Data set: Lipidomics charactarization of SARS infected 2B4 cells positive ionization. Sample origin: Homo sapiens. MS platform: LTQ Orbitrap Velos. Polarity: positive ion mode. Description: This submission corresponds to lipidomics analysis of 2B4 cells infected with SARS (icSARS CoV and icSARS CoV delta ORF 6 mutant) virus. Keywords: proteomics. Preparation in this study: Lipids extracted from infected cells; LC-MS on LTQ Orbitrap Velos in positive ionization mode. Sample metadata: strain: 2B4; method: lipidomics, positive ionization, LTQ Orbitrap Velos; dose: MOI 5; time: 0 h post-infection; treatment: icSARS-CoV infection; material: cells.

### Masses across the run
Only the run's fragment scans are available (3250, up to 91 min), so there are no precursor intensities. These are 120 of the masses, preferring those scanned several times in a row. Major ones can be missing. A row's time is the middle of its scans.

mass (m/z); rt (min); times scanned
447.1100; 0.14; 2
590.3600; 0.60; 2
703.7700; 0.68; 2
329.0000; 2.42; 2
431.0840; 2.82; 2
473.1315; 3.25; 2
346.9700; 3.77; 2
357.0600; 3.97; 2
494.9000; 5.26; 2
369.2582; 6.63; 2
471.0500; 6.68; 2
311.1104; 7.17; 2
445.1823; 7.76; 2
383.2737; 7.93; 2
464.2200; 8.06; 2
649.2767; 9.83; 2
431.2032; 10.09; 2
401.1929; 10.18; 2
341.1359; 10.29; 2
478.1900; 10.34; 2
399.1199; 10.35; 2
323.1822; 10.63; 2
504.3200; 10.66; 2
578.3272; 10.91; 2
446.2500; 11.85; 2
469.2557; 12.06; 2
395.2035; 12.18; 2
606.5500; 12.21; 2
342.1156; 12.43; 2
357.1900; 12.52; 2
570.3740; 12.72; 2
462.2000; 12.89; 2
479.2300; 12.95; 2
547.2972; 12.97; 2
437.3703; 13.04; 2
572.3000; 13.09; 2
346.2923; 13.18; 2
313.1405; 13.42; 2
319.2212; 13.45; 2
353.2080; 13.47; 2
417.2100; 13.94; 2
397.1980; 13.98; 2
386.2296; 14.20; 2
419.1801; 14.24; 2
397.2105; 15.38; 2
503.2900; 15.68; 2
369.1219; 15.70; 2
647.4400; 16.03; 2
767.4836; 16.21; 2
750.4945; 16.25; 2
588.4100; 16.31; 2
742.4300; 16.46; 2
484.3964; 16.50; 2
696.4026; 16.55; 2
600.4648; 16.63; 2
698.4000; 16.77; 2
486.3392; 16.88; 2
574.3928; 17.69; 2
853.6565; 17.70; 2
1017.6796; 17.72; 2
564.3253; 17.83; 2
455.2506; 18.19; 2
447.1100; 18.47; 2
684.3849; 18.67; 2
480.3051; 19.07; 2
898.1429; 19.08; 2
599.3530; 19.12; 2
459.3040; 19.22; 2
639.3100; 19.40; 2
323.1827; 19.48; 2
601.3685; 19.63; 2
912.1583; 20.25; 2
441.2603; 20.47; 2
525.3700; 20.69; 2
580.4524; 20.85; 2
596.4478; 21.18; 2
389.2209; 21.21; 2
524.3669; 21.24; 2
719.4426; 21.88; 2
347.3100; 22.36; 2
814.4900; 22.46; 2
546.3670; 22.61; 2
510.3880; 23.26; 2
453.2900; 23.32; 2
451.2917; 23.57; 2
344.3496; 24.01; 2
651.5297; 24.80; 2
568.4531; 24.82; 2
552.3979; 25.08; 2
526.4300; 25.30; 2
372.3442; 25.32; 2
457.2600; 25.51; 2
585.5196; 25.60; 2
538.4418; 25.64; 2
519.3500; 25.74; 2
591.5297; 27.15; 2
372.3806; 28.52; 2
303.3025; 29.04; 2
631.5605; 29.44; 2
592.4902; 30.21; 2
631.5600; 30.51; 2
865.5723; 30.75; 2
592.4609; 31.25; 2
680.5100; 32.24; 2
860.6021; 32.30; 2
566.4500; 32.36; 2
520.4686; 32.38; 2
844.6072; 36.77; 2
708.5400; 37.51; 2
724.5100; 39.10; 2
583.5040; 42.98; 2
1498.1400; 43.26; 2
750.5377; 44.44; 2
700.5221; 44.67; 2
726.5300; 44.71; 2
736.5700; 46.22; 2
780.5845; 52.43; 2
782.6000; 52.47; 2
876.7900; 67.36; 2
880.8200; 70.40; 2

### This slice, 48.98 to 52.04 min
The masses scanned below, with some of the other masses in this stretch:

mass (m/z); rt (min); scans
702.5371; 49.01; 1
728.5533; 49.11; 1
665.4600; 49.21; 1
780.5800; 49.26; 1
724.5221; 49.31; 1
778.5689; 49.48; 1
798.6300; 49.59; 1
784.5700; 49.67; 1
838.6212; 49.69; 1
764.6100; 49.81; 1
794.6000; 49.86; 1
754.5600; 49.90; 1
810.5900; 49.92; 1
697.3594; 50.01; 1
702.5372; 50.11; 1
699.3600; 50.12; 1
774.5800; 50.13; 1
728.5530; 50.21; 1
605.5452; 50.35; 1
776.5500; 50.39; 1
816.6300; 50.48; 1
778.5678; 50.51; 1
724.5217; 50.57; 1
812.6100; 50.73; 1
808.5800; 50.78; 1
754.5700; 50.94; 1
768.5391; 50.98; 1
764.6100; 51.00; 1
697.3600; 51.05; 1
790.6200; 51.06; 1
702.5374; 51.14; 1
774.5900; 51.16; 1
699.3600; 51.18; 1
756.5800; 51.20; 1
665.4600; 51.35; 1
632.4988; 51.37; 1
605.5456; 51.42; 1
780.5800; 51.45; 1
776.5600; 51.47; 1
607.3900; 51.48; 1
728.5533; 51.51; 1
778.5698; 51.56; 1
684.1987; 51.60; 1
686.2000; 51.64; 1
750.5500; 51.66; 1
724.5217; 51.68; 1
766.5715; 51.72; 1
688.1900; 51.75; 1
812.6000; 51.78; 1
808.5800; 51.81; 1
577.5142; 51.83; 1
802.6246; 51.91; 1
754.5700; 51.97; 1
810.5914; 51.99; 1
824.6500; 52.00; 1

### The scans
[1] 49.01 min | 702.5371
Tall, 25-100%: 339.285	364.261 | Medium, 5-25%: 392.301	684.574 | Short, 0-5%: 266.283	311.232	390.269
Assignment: The ion is C39H77NO7P+. (p = 0.99). Class: Glycerophospholipids.
Peaks:
- 364.261 = C25H34NO+

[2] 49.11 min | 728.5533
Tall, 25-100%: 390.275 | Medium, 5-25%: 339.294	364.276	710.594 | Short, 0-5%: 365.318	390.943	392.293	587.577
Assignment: The ion is C41H79NO7P+. (p = 0.99) Class: Glycerophospholipids.

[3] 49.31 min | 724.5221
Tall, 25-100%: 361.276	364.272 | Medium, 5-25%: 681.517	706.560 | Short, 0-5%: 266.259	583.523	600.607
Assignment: Tentative composition C41H75NO7P+. (p = 0.82). Class: Glycerophospholipids. This scan alone may not settle the call.
Peaks:
- 681.517 = C40H74O6P+ (HNCO lost)

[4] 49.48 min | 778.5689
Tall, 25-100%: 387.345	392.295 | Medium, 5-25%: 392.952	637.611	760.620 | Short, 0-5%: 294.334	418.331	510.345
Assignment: Tentative composition C45H81NO7P+.

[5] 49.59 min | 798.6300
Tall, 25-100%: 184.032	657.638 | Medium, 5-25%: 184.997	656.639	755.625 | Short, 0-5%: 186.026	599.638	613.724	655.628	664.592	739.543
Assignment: Tentative composition C46H89NO7P+. This scan alone may not settle the call.

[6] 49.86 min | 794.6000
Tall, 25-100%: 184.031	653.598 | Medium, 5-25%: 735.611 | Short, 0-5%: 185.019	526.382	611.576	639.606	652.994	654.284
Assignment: Tentative composition C46H85NO7P+. (p = 0.80) Class: Glycerophospholipids. This scan alone may not settle the call.

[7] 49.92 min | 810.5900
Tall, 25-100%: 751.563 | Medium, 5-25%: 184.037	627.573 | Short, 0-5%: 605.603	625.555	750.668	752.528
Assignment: The ion is C46H85NO8P+. This scan alone may not settle the call.

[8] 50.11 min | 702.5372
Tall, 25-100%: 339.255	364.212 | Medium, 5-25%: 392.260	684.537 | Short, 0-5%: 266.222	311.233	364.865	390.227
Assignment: Tentative composition C39H77NO7P+. (p = 0.88). Class: Glycerophospholipids. This scan alone may not settle the call.
Peaks:
- 364.212 = C21H33O3P+•
- 339.255 = C23H33NO+•

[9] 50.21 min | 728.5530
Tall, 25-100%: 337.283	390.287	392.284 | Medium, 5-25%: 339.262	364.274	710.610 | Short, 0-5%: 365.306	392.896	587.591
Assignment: Tentative composition C41H79NO7P+.

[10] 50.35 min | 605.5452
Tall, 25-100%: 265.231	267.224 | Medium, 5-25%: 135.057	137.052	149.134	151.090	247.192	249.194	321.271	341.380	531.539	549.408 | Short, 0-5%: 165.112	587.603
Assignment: Tentative composition C39H73O4+.

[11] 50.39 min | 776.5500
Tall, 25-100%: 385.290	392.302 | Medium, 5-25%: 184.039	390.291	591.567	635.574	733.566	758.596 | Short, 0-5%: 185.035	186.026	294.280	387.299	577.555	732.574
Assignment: Tentative composition C45H79NO7P+. This scan alone may not settle the call. (p = 0.64).
Peaks:
- 635.574 = C44H75O2+ (CH4NO5P lost)
- 591.567 = C39H75O3+ (C6H4NO4P lost)
- 387.299 = C22H44O3P+
- 184.039 = C11H6NO2+

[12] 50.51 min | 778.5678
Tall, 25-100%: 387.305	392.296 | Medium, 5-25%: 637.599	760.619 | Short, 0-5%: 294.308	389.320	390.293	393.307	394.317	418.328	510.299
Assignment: The ion is C45H81NO7P+. This scan alone may not settle the call.

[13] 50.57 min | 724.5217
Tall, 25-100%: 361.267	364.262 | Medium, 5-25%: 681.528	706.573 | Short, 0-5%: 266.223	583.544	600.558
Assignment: Tentative composition C41H75NO7P+. This scan alone may not settle the call. (p = 0.82).
Peaks:
- 364.262 = C25H34NO+

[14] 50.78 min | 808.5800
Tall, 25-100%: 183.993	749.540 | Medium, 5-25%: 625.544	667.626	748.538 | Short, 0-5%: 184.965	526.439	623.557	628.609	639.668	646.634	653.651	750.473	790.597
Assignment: A weak lead: PC 38:5, C46H82NO8P, [M+H]+. (p = 0.64).
Peaks:
- 749.540 = C44H78O7P+ (C2H5NO lost)

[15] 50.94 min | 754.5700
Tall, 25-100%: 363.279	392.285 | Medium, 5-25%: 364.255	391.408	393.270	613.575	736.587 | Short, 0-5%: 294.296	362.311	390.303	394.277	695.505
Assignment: The ion is C43H81NO7P+.

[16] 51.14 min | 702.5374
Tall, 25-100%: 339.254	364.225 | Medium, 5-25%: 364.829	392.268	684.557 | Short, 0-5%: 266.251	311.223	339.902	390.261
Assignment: Tentative composition C39H77NO7P+. This scan alone may not settle the call.

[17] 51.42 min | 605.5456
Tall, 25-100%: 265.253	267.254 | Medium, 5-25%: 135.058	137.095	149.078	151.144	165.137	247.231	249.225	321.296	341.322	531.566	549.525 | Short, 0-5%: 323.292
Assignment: Tentative composition C39H73O4+.

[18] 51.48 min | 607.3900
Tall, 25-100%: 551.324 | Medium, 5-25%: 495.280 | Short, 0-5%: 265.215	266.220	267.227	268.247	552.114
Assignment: C38H56O4P+; most likely C38H55O4P as [M+H]+. No structure assigned. This scan alone may not settle the call. (p = 0.70).
Peaks:
- 551.324 = C34H48O4P+ (C4H8 lost)
Chance of each structure for C38H55O4P [M+H]+:
- CC(C)(C)c1ccc(OP(=O)(Oc2ccc(C(C)(C)C)cc2C(C)(C)C)Oc2ccc(C(C)(C)C)cc2C(C)(C)C)cc1 (in silico), p=0.09
- (2-tert-butylphenyl) bis(2,4-ditert-butylphenyl) phosphate, CC(C)(C)c1ccc(OP(=O)(Oc2ccccc2C(C)(C)C)Oc2ccc(C(C)(C)C)cc2C(C)(C)C)c(C(C)(C)C)c1, p=0.04
- none of these, p=0.87

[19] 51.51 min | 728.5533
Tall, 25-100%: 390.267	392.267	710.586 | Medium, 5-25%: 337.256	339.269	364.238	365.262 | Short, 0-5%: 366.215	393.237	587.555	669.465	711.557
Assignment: Tentative composition C41H79NO7P+. This scan alone may not settle the call. (p = 0.68)

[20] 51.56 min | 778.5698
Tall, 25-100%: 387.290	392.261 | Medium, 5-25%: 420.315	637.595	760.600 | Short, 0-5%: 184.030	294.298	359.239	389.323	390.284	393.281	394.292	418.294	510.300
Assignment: Tentative composition C45H81NO7P+.

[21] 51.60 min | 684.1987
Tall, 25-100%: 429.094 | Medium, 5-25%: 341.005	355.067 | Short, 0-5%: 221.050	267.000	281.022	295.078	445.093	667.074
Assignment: Reads as siloxane background ion. This scan alone may not settle the call. (p = 0.93)

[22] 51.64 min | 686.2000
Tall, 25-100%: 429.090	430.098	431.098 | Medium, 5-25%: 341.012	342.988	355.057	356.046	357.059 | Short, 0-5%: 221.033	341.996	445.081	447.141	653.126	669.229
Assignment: Reads as siloxane background ion. This scan alone may not settle the call. (p = 0.93)

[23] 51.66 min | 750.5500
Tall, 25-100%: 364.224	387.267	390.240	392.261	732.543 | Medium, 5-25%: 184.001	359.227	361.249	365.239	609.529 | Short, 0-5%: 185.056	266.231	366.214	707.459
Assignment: Ranked ion formulas (unconfirmed): C40H82NO7P2+, score 0.74. The first would be C40H81NO7P2 as [M+H]+. Assuming C40H82NO7P2+: assigned product ions: 732.543 C40H80NO6P2+, 387.267 C28H35O+. Losses from the precursor: H2O to 732.543, C2H8NO4P to 609.529.

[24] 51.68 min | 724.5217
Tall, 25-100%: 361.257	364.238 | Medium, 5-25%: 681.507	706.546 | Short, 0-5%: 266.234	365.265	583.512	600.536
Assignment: The ion is C41H75NO7P+. (p = 0.93) Class: Glycerophospholipids. This scan alone may not settle the call.

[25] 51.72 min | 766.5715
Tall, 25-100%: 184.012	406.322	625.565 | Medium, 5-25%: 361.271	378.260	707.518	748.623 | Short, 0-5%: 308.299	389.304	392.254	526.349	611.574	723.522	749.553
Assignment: Tentative composition C44H81NO7P+. This scan alone may not settle the call. (p = 0.59).
Peaks:
- 707.518 = C41H74NO6P+•
- 625.565 = C39H78O3P+ (C5H3NO4 lost)
- 378.260 = C22H36NO4+
- 361.271 = C23H37O3+

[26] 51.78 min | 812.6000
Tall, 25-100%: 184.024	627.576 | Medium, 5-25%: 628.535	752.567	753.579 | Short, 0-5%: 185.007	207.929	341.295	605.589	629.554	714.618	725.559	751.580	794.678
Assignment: Tentative composition C46H85NO8P+. What was isolated is the M+2 isotope of that ion. (p = 0.51)

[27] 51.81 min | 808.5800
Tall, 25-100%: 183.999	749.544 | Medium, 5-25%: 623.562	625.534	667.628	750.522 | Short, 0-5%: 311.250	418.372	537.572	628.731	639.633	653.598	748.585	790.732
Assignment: A weak lead: PC 38:5, C46H82NO8P, [M+H]+. This scan alone may not settle the call. (p = 0.66).
Peaks:
- 749.544 = C44H78O7P+ (C2H5NO lost)
- 183.999 = C3H7NO6P+

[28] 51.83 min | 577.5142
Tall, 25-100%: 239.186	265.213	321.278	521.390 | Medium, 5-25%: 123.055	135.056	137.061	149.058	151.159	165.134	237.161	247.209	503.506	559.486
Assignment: Tentative composition C37H69O4+. (p = 0.58).
Peaks:
- 321.278 = C21H37O2+
- 265.213 = C17H29O2+
- 237.161 = C18H21+
- 149.058 = C9H9O2+

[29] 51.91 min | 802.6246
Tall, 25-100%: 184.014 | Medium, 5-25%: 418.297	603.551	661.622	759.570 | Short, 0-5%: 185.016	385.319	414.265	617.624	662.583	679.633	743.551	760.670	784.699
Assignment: Tentative composition C45H89NO8P+. This scan alone may not settle the call. (p = 0.65).
Peaks:
- 661.622 = C40H86O4P+ (C5H3NO4 lost)
- 184.014 = C7H7NO3P+

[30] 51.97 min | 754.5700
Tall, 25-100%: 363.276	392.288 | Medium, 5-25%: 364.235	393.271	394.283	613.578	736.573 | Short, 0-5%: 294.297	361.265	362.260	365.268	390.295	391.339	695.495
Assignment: The ion is C43H81NO7P+. (p = 0.91). Class: Glycerophospholipids.
Peaks:
- 392.288 = C20H43NO4P+
- 363.276 = C22H37NO3+•

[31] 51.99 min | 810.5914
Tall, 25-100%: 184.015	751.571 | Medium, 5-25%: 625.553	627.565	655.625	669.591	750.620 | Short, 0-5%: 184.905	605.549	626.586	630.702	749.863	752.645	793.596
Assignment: Tentative composition C46H85NO8P+. This scan alone may not settle the call. (p = 0.60).
Peaks:
- 669.591 = C41H82O4P+ (C5H3NO4 lost)
- 627.565 = C42H75O3+ (C4H10NO5P lost)
- 625.553 = C42H73O3+ (C4H12NO5P lost)
- 184.015 = C7H7NO3P+

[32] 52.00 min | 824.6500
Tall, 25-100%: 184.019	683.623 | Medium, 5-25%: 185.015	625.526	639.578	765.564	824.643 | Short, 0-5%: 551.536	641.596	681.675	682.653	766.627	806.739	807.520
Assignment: Tentative composition C48H91NO7P+. This scan alone may not settle the call. Some main peaks are unassigned, so the spectrum may be mixed.

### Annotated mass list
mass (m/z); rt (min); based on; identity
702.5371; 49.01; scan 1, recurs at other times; C39H77NO7P+ (perhaps background, or a peak's tail)
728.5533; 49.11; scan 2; C41H79NO7P+
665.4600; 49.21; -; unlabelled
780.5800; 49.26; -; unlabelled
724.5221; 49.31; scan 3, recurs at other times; tentatively C41H75NO7P+ (perhaps background, or a peak's tail)
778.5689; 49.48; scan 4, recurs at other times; tentatively C45H81NO7P+ (perhaps background, or a peak's tail)
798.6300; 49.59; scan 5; tentatively C46H89NO7P+
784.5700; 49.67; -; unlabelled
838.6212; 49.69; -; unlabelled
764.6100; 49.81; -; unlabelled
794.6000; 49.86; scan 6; tentatively C46H85NO7P+
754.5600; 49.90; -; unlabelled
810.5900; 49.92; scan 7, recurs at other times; probably C46H85NO8P+ (perhaps background, or a peak's tail)
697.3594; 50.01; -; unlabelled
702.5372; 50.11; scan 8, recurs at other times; tentatively C39H77NO7P+ (perhaps background, or a peak's tail)
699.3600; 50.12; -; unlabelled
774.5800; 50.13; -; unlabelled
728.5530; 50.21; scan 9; tentatively C41H79NO7P+
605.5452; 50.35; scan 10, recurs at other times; tentatively C39H73O4+ (perhaps background, or a peak's tail)
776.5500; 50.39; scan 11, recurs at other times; tentatively C45H79NO7P+ (perhaps background, or a peak's tail)
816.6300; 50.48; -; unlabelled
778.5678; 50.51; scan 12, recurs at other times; probably C45H81NO7P+ (perhaps background, or a peak's tail)
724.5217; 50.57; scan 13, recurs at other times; tentatively C41H75NO7P+ (perhaps background, or a peak's tail)
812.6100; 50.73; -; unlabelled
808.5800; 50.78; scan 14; tentatively PC 38:5, C46H82NO8P [M+H]+
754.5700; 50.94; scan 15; probably C43H81NO7P+
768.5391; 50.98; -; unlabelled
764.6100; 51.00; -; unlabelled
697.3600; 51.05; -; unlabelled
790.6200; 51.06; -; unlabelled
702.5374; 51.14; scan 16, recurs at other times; tentatively C39H77NO7P+ (perhaps background, or a peak's tail)
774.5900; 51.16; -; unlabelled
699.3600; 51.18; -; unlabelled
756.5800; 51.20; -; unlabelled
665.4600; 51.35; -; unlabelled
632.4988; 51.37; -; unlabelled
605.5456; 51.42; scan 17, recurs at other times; tentatively C39H73O4+ (perhaps background, or a peak's tail)
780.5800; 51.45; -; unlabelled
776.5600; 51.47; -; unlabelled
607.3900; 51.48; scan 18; probably C38H55O4P [M+H]+
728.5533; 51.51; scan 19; tentatively C41H79NO7P+
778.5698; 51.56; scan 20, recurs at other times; tentatively C45H81NO7P+ (perhaps background, or a peak's tail)
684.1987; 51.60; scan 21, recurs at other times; probably a siloxane background ion (perhaps background, or a peak's tail)
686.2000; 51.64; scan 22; probably a siloxane background ion
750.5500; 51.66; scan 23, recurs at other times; unlabelled (perhaps background, or a peak's tail)
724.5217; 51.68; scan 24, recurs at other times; probably C41H75NO7P+ (perhaps background, or a peak's tail)
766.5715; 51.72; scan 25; tentatively C44H81NO7P+
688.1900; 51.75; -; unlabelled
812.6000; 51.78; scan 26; perhaps an isotope peak of C46H85NO8P+
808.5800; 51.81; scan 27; tentatively PC 38:5, C46H82NO8P [M+H]+
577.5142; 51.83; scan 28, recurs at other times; tentatively C37H69O4+ (perhaps background, or a peak's tail)
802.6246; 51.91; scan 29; tentatively C45H89NO8P+
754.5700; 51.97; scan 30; C43H81NO7P+
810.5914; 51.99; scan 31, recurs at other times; tentatively C46H85NO8P+ (perhaps background, or a peak's tail)
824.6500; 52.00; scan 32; tentatively C48H91NO7P+ (the spectrum may be mixed)